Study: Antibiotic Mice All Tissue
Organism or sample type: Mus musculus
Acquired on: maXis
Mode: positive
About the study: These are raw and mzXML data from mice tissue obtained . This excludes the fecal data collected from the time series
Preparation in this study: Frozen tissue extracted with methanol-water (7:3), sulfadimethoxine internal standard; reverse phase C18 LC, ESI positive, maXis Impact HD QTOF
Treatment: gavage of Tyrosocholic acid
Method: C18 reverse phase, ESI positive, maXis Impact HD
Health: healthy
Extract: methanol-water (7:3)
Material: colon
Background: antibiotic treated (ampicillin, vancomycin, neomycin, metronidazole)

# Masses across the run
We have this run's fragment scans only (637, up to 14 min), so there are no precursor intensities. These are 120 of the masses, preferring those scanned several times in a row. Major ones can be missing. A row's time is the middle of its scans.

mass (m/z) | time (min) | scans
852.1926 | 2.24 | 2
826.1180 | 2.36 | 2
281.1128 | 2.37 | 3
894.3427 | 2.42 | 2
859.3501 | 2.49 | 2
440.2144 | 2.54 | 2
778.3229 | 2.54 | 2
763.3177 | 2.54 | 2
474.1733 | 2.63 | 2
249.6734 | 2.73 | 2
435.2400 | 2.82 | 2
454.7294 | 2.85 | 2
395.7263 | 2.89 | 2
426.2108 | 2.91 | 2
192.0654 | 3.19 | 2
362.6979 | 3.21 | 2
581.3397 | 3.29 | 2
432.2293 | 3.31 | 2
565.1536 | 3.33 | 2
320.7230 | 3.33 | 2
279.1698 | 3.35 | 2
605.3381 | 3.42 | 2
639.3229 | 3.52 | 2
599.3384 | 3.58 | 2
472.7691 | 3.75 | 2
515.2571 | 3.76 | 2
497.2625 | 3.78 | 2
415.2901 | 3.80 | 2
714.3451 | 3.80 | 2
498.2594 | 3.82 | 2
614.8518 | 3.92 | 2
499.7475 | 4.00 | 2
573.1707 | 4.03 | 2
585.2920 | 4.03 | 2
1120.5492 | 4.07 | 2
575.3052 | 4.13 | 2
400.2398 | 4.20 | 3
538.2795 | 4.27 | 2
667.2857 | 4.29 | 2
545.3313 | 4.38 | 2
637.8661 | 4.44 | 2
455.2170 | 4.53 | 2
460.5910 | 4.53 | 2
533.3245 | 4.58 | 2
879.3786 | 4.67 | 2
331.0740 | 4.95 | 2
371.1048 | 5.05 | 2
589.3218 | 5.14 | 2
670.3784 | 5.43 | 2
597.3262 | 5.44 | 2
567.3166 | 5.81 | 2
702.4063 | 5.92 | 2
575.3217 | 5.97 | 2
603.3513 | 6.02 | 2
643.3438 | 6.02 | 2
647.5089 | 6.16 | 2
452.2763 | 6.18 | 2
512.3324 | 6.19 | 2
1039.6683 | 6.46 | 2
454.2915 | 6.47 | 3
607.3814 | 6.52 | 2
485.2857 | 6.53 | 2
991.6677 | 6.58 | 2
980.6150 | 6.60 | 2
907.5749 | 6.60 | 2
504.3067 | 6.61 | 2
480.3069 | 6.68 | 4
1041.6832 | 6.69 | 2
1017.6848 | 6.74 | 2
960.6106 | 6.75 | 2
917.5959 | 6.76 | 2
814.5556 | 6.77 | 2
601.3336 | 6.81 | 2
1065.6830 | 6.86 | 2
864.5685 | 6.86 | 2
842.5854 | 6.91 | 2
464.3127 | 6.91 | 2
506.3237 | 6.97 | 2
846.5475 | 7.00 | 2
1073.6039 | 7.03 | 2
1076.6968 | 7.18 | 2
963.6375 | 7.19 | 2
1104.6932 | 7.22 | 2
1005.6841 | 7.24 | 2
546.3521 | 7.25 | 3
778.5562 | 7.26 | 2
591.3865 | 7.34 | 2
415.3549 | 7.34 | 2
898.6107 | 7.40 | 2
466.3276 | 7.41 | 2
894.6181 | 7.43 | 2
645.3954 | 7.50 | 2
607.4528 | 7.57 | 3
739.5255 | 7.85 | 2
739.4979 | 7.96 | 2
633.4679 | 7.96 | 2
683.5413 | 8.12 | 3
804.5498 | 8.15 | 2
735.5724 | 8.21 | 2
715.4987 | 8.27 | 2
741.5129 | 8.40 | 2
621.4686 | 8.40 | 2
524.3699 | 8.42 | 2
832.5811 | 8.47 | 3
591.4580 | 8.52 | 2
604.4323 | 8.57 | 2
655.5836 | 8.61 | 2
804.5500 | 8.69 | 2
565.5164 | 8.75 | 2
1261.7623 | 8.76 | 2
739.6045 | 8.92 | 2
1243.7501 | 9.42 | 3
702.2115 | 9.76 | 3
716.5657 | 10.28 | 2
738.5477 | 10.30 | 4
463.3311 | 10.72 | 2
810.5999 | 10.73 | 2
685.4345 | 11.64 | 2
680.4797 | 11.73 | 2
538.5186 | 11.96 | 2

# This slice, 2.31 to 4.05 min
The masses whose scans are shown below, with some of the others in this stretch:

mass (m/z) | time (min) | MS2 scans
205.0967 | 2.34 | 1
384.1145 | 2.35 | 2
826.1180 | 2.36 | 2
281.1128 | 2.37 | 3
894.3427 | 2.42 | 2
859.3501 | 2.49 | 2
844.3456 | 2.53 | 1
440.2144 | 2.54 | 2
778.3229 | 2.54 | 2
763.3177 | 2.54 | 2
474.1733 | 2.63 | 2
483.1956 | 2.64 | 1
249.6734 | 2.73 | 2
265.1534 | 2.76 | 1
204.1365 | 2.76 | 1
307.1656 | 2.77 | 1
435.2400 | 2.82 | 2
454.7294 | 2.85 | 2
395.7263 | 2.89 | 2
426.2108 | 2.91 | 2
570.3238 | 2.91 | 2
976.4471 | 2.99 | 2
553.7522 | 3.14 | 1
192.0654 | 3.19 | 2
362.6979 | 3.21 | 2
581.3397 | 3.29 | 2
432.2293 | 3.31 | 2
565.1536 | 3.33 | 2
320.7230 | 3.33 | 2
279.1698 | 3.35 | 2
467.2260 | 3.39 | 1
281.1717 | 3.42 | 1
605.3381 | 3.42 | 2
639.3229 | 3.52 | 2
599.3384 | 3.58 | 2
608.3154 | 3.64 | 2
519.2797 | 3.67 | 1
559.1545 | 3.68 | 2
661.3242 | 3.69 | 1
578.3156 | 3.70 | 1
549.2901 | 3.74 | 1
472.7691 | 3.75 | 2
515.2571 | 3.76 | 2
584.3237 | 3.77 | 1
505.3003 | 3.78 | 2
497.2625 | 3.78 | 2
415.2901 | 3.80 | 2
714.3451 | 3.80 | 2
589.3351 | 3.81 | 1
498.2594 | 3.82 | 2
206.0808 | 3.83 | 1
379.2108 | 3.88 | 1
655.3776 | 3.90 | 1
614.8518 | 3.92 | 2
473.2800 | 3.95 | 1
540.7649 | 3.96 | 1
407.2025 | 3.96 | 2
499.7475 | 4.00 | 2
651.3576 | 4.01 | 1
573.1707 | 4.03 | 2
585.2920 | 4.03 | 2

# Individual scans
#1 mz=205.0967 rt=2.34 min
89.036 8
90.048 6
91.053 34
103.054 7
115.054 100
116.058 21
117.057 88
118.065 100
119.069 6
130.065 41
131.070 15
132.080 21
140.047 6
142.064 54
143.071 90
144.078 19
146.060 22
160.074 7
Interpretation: [M+H]+, C11H12N2O2, NC(Cc1c[nH]c2ccccc12)C(=O)O, Tryptophan [level 2].
Peak assignments: 146.060 = C9H8NO+ loss of C2H5NO; 142.064 = C10H8N+ loss of CH5NO2; 132.080 = C9H10N+ loss of C2H3NO2; 130.065 = C9H8N+ indolylmethyl (quinolinium); 118.065 = C8H8N+ loss of C3H5NO2; 117.057 = C8H7N+•; 115.054 = C9H7+ loss of C2H6N2O2; 103.054 = C8H7+; 91.053 = C7H7+

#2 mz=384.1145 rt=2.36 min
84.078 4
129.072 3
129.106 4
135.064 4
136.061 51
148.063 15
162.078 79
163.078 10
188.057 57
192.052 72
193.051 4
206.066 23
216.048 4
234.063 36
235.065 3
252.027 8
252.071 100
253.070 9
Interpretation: Neutral formula C14H17N5O8 ([M+H]+); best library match S-N6-succinyladenosine, SMILES n1cnc(NC(CC(=O)O)C(=O)O)c2ncn(C3OC(CO)C(O)C3O)c12. Class: Purine nucleosides.
Peak assignments: 252.071 = C9H10N5O4+; 234.063 = C11H10N2O4+•; 188.057 = C10H8N2O2+•; 162.078 = C7H8N5+; 148.063 = C8H8N2O+•; 135.064 = C5H11O4+

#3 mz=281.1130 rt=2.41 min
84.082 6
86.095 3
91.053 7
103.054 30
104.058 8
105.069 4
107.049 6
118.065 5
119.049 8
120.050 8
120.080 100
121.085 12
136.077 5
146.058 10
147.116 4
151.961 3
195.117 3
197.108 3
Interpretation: Ion C13H17N2O5+, likely [M+H]+ of C13H16N2O5; structure open. (p = 0.95). Likely class: Carboxylic acids and derivatives.
Peak assignments: 120.080 = C8H10N+; 119.049 = C8H7O+; 118.065 = C8H8N+; 107.049 = C7H7O+; 105.069 = C8H9+; 103.054 = C8H7+; 91.053 = C7H7+
Candidates for C13H16N2O5 [M+H]+, with the chance of each: H-phe-asp-oh, NC(Cc1ccccc1)C(=O)NC(CC(=O)O)C(=O)O 0.23; Asp-Phe, NC(CC(=O)O)C(=O)NC(Cc1ccccc1)C(=O)O 0.04; CC(NC(=O)NC(Cc1ccccc1)C(=O)O)C(=O)O (in silico) 0.03; not listed 0.70

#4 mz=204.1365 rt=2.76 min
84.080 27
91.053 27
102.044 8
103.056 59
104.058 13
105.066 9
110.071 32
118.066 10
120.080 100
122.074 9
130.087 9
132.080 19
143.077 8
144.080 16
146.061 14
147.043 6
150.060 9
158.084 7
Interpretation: Fragments with one fitting formula: 144.080 C10H10N+, 132.080 C9H10N+, 120.080 C8H10N+, 84.080 C5H10N+. Often a marker: 120.080 (phenylalanine immonium), 84.080 (lysine or pipecolate immonium); isomers are possible.

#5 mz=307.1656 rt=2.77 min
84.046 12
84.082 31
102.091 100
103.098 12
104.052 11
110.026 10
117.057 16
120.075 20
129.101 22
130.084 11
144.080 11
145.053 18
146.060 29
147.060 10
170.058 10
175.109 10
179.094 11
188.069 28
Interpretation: Fragments with one fitting formula: 144.080 C10H10N+, 103.098 C3H11N4+, 102.091 C5H12NO+.

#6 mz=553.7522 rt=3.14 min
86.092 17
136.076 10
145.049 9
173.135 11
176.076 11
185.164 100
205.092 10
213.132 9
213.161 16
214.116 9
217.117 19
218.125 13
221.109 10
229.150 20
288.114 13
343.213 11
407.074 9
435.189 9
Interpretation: Fragments with one fitting formula: 136.076 C8H10NO+.

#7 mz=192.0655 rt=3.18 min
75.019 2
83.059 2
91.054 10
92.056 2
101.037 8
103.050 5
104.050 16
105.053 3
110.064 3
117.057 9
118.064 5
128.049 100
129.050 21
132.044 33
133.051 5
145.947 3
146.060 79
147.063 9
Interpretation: (2-oxo-2,3-dihydro-1H-indol-3-yl)acetic acid, C10H9NO3, [M+H]+, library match (level 2). SMILES O=C(O)CC1C(=O)Nc2ccccc21 Alternative with the same formula: 2-oxo-1,2,3,4-tetrahydroquinoline-4-carboxylic acid (O=C1CC(C(=O)O)c2ccccc2N1). Belongs to Organoheterocyclic compounds / Indoles and derivatives.
Peak assignments: 146.060 = C9H8NO+ loss of CH2O2; 132.044 = C8H6NO+ loss of C2H4O2; 128.049 = C9H6N+ loss of CH2O2 + H2O; 118.064 = C8H8N+ loss of C2H2O3; 91.054 = C7H7+

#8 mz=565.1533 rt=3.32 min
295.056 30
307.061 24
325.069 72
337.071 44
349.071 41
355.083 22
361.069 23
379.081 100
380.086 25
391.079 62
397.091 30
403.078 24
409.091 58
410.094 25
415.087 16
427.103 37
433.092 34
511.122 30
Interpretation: Putatively Isoschaftoside (C26H28O14, [M+H]+): O=c1cc(-c2ccc(O)cc2)oc2c(C3OC(CO)C(O)C(O)C3O)c(O)c(C3OCC(O)C(O)C3O)c(O)c12 No standard was run, so an isomer is possible.
Peak assignments: 511.122 = C26H23O11+ loss of 3 H2O; 433.092 = C24H17O8+; 427.103 = C22H19O9+; 415.087 = C17H19O12+; 403.078 = C23H15O7+; 397.091 = C21H17O8+; 325.069 = C18H13O6+

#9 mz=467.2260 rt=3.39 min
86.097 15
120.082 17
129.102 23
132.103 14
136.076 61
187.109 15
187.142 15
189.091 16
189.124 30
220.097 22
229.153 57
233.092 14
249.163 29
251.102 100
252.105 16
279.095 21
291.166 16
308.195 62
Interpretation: Fragments with one fitting formula: 136.076 C8H10NO+, 129.102 C6H13N2O+. Often a marker: 136.076 (tyrosine immonium); isomers are possible.

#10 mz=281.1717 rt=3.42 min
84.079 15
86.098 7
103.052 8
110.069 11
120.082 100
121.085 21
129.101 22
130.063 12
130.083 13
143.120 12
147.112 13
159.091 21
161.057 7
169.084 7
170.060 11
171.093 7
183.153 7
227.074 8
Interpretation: Fragments with one fitting formula: 147.112 C6H15N2O2+.

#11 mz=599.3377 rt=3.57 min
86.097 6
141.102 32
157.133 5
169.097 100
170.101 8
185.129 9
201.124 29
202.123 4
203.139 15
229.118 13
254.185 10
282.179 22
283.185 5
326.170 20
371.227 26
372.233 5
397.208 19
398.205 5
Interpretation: Ion C27H47N6O9+, likely [M+H]+ of C27H46N6O9; structure open. (p = 0.98). Likely class: Polypeptides.
Peak assignments: 326.170 = C15H24N3O5+; 282.179 = C14H24N3O3+; 254.185 = C13H24N3O2+; 203.139 = C9H19N2O3+; 201.124 = C9H17N2O3+; 169.097 = C8H13N2O2+; 157.133 = C8H17N2O+; 141.102 = C7H13N2O+

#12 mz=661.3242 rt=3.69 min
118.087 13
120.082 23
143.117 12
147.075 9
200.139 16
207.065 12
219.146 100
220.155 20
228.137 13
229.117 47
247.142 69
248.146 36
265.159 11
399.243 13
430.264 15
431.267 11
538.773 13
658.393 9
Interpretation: Fragments with one fitting formula: 147.075 C5H11N2O3+.

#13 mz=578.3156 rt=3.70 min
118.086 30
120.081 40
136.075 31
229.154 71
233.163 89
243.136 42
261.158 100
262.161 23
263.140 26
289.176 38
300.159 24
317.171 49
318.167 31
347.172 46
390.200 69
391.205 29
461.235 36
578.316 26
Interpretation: Fragments with one fitting formula: 136.075 C8H10NO+, 118.086 C5H12NO2+. Often a marker: 136.075 (tyrosine immonium); isomers are possible.

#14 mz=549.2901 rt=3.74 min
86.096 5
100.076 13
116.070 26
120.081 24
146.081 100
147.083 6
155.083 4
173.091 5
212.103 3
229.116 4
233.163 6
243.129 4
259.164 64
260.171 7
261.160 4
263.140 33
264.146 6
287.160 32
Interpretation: Ion formula probably C27H41N4O8+. (p = 0.63).
Peak assignments: 287.160 = C13H23N2O5+; 263.140 = C17H17N3+•; 259.164 = C12H23N2O4+; 233.163 = C14H21N2O+; 173.091 = C7H13N2O3+; 146.081 = C6H12NO3+; 120.081 = C8H10N+; 116.070 = C5H10NO2+; 100.076 = C5H10NO+; 86.096 = C5H12N+

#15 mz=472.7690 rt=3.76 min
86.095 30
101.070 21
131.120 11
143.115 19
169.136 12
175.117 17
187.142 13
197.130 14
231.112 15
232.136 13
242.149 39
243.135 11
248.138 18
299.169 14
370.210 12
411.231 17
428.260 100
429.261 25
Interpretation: Fragments with one fitting formula: 101.070 C4H9N2O+, 86.095 C5H12N+. Often a marker: 86.095 (leucine or isoleucine immonium); isomers are possible.

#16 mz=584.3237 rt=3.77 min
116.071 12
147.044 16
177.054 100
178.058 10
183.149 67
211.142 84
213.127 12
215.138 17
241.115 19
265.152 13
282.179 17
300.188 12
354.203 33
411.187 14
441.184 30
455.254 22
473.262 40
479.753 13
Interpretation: Fragments with one fitting formula: 116.071 C5H10NO2+.

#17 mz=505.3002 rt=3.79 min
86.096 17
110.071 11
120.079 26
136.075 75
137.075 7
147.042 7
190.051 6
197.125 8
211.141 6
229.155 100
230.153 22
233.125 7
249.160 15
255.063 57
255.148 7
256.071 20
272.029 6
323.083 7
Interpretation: Tentatively CCC(C)C(NC(=O)C1CCCN1C(=O)C(NC(=O)C(N)Cc1ccc(O)cc1)C(C)CC)C(=O)O or a related isomer (C26H40N4O6, [M+H]+). A better scan would help confirm this. (p = 0.52).
Peak assignments: 256.071 = C13H10N3O3+; 255.148 = C16H19N2O+; 255.063 = C15H11O4+; 249.160 = C14H21N2O2+; 230.153 = C15H20NO+; 229.155 = C14H19N3+•; 136.075 = C8H10NO+; 120.079 = C8H10N+; 110.071 = C5H8N3+; 86.096 = C5H12N+
Candidates for C26H40N4O6 [M+H]+, with the chance of each: CCC(C)C(NC(=O)C1CCCN1C(=O)C(NC(=O)C(N)Cc1ccc(O)cc1)C(C)CC)C(=O)O 0.34; CCC(C)C(NC(=O)C1CCCN1C(=O)C(CC(C)C)NC(=O)C(N)Cc1ccc(O)cc1)C(=O)O (in silico) 0.03; not listed 0.63

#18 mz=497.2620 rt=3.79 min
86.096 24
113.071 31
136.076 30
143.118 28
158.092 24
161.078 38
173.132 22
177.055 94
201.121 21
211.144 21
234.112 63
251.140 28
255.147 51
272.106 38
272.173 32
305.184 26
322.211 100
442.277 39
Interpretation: Ion C28H37N2O6+, likely [M+H]+ of C28H36N2O6; structure open. A better scan would help confirm this. (p = 0.71).
Peak assignments: 322.211 = C19H30O4+•; 305.184 = C17H25N2O3+; 272.106 = C19H14NO+; 255.147 = C16H19N2O+; 234.112 = C13H16NO3+; 211.144 = C11H19N2O2+; 173.132 = C13H17+; 143.118 = C7H15N2O+; 86.096 = C5H12N+
Candidates for C28H36N2O6 [M+H]+, with the chance of each: COc1cc(C=CC(=O)NCCCCCCCCNC(=O)C=Cc2ccc(O)c(OC)c2)ccc1O 0.17; not listed 0.83

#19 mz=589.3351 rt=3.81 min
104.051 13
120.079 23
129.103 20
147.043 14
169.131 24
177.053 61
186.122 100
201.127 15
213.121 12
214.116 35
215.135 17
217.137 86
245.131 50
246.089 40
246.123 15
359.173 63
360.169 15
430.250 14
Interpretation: Ion formula probably C26H49N6O7S+. (p = 0.52).
Peak assignments: 430.250 = C24H36N3O2S+; 360.169 = C14H26N5O4S+; 359.173 = C15H27N4O4S+; 246.123 = C13H16N3O2+; 246.089 = C9H16N3O3S+; 217.137 = C10H21N2OS+; 214.116 = C7H14N6O2+•; 213.121 = C8H15N5O2+•; 201.127 = C14H17O+; 186.122 = C8H16N3O2+; 177.053 = C10H9O3+; 120.079 = C8H10N+

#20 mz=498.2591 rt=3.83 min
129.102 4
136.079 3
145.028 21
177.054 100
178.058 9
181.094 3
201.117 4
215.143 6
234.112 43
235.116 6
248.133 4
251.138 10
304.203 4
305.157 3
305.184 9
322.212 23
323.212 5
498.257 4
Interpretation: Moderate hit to Di-feruloyl-spermidine, COc1cc(C=CC(=O)NCCCCNCCCNC(=O)C=Cc2ccc(O)c(OC)c2)ccc1O; C27H35N3O6 as [M+H]+. The formula is firmer than the structure. Belongs to Benzenoids > Phenols.
Peak assignments: 498.257 = precursor; 322.212 = C17H28N3O3+; 305.184 = C17H25N2O3+; 234.112 = C13H16NO3+; 177.054 = C10H9O3+; 145.028 = C9H5O2+

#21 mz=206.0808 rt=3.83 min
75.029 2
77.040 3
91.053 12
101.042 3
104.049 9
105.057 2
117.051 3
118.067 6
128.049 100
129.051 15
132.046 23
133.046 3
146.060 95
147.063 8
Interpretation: The ion is C11H12NO3+. May be an in-source fragment.

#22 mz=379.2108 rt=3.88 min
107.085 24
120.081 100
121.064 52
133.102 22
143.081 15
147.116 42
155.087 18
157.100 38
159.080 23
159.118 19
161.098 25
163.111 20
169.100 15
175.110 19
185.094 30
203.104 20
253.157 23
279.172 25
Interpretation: Fragments with one fitting formula: 169.100 C13H13+, 157.100 C12H13+, 147.116 C11H15+, 120.081 C8H10N+, 107.085 C8H11+. Often a marker: 120.081 (phenylalanine immonium); isomers are possible.

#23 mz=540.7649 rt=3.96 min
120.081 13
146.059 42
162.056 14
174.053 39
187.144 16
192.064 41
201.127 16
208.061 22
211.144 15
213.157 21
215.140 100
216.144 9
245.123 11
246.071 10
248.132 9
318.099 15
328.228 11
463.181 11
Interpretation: Unassigned.

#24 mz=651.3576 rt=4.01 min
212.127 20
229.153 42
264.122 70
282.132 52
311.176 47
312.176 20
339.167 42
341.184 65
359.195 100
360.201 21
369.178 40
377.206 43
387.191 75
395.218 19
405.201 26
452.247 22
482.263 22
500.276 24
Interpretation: Ion C32H51N4O10+, likely [M+H]+ of C32H50N4O10; structure open. (p = 0.94). Likely class: Carboxylic acids and derivatives.
Peak assignments: 482.263 = C29H38O6+•; 452.247 = C20H38NO10+; 405.201 = C21H29N2O6+; 387.191 = C21H27N2O5+; 377.206 = C20H29N2O5+; 369.178 = C21H25N2O4+; 359.195 = C20H27N2O4+; 341.184 = C20H25N2O3+; 339.167 = C20H23N2O3+; 311.176 = C19H23N2O2+; 282.132 = C14H20NO5+; 264.122 = C14H18NO4+; 229.153 = C11H21N2O3+; 212.127 = C11H18NO3+
Candidates for C32H50N4O10 [M+H]+, with the chance of each: CC(C)CC(NC(=O)C(Cc1ccccc1)NCC(=O)C(O)C(O)C(O)CO)C(=O)NC(CC(C)C)C(=O)N1CCCC1C(=O)O (in silico) 0.18; not listed 0.82

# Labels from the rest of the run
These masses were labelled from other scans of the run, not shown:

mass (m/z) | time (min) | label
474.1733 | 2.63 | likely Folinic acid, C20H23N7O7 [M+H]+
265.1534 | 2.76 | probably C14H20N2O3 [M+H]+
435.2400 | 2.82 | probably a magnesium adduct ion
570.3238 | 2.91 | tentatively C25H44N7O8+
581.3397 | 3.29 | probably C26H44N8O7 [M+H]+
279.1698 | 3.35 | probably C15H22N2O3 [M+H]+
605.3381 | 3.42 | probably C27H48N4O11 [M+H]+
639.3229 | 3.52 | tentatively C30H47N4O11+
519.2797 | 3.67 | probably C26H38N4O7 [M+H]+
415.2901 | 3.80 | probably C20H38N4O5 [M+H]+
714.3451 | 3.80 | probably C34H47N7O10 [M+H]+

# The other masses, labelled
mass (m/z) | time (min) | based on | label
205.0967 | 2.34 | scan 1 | putatively Tryptophan, C11H12N2O2 [M+H]+
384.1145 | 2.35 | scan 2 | putatively S-N6-succinyladenosine, C14H17N5O8 [M+H]+
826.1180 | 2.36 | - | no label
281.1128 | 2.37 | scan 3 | probably C13H16N2O5 [M+H]+
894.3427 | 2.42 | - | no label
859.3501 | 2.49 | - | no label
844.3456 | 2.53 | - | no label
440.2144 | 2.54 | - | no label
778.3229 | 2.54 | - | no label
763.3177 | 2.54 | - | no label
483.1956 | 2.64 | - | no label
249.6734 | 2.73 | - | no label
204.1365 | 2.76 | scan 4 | no label
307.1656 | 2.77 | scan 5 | no label
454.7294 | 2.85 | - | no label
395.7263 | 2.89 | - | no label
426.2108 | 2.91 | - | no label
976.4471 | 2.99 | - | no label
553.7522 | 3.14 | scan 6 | no label
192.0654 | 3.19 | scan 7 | putatively (2-oxo-2,3-dihydro-1H-indol-3-yl)acetic acid or an isomer, C10H9NO3 [M+H]+
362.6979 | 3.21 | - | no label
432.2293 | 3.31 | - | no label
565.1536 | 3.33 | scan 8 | putatively Isoschaftoside, C26H28O14 [M+H]+
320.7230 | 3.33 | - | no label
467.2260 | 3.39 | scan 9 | no label
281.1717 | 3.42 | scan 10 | no label
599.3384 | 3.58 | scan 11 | probably C27H46N6O9 [M+H]+
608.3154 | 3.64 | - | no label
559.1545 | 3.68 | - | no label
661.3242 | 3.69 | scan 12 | no label
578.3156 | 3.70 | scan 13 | no label
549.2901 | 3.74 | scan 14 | tentatively C27H41N4O8+
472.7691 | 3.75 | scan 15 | no label
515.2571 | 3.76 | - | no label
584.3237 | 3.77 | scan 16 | no label
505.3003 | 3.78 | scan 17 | tentatively CCC(C)C(NC(=O)C1CCCN1C(=O)C(NC(=O)C(N)Cc1ccc(O)cc1)C(C)CC)C(=O)O or an isomer, C26H40N4O6 [M+H]+
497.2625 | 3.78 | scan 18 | probably C28H36N2O6 [M+H]+
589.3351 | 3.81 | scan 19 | tentatively C26H49N6O7S+
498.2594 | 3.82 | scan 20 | tentatively Di-feruloyl-spermidine or an isomer, C27H35N3O6 [M+H]+
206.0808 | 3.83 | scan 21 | probably C11H12NO3+
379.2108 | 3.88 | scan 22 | no label
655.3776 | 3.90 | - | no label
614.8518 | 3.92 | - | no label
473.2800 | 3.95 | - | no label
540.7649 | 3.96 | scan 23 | no label
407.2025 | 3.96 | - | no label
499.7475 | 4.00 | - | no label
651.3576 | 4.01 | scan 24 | probably C32H50N4O10 [M+H]+
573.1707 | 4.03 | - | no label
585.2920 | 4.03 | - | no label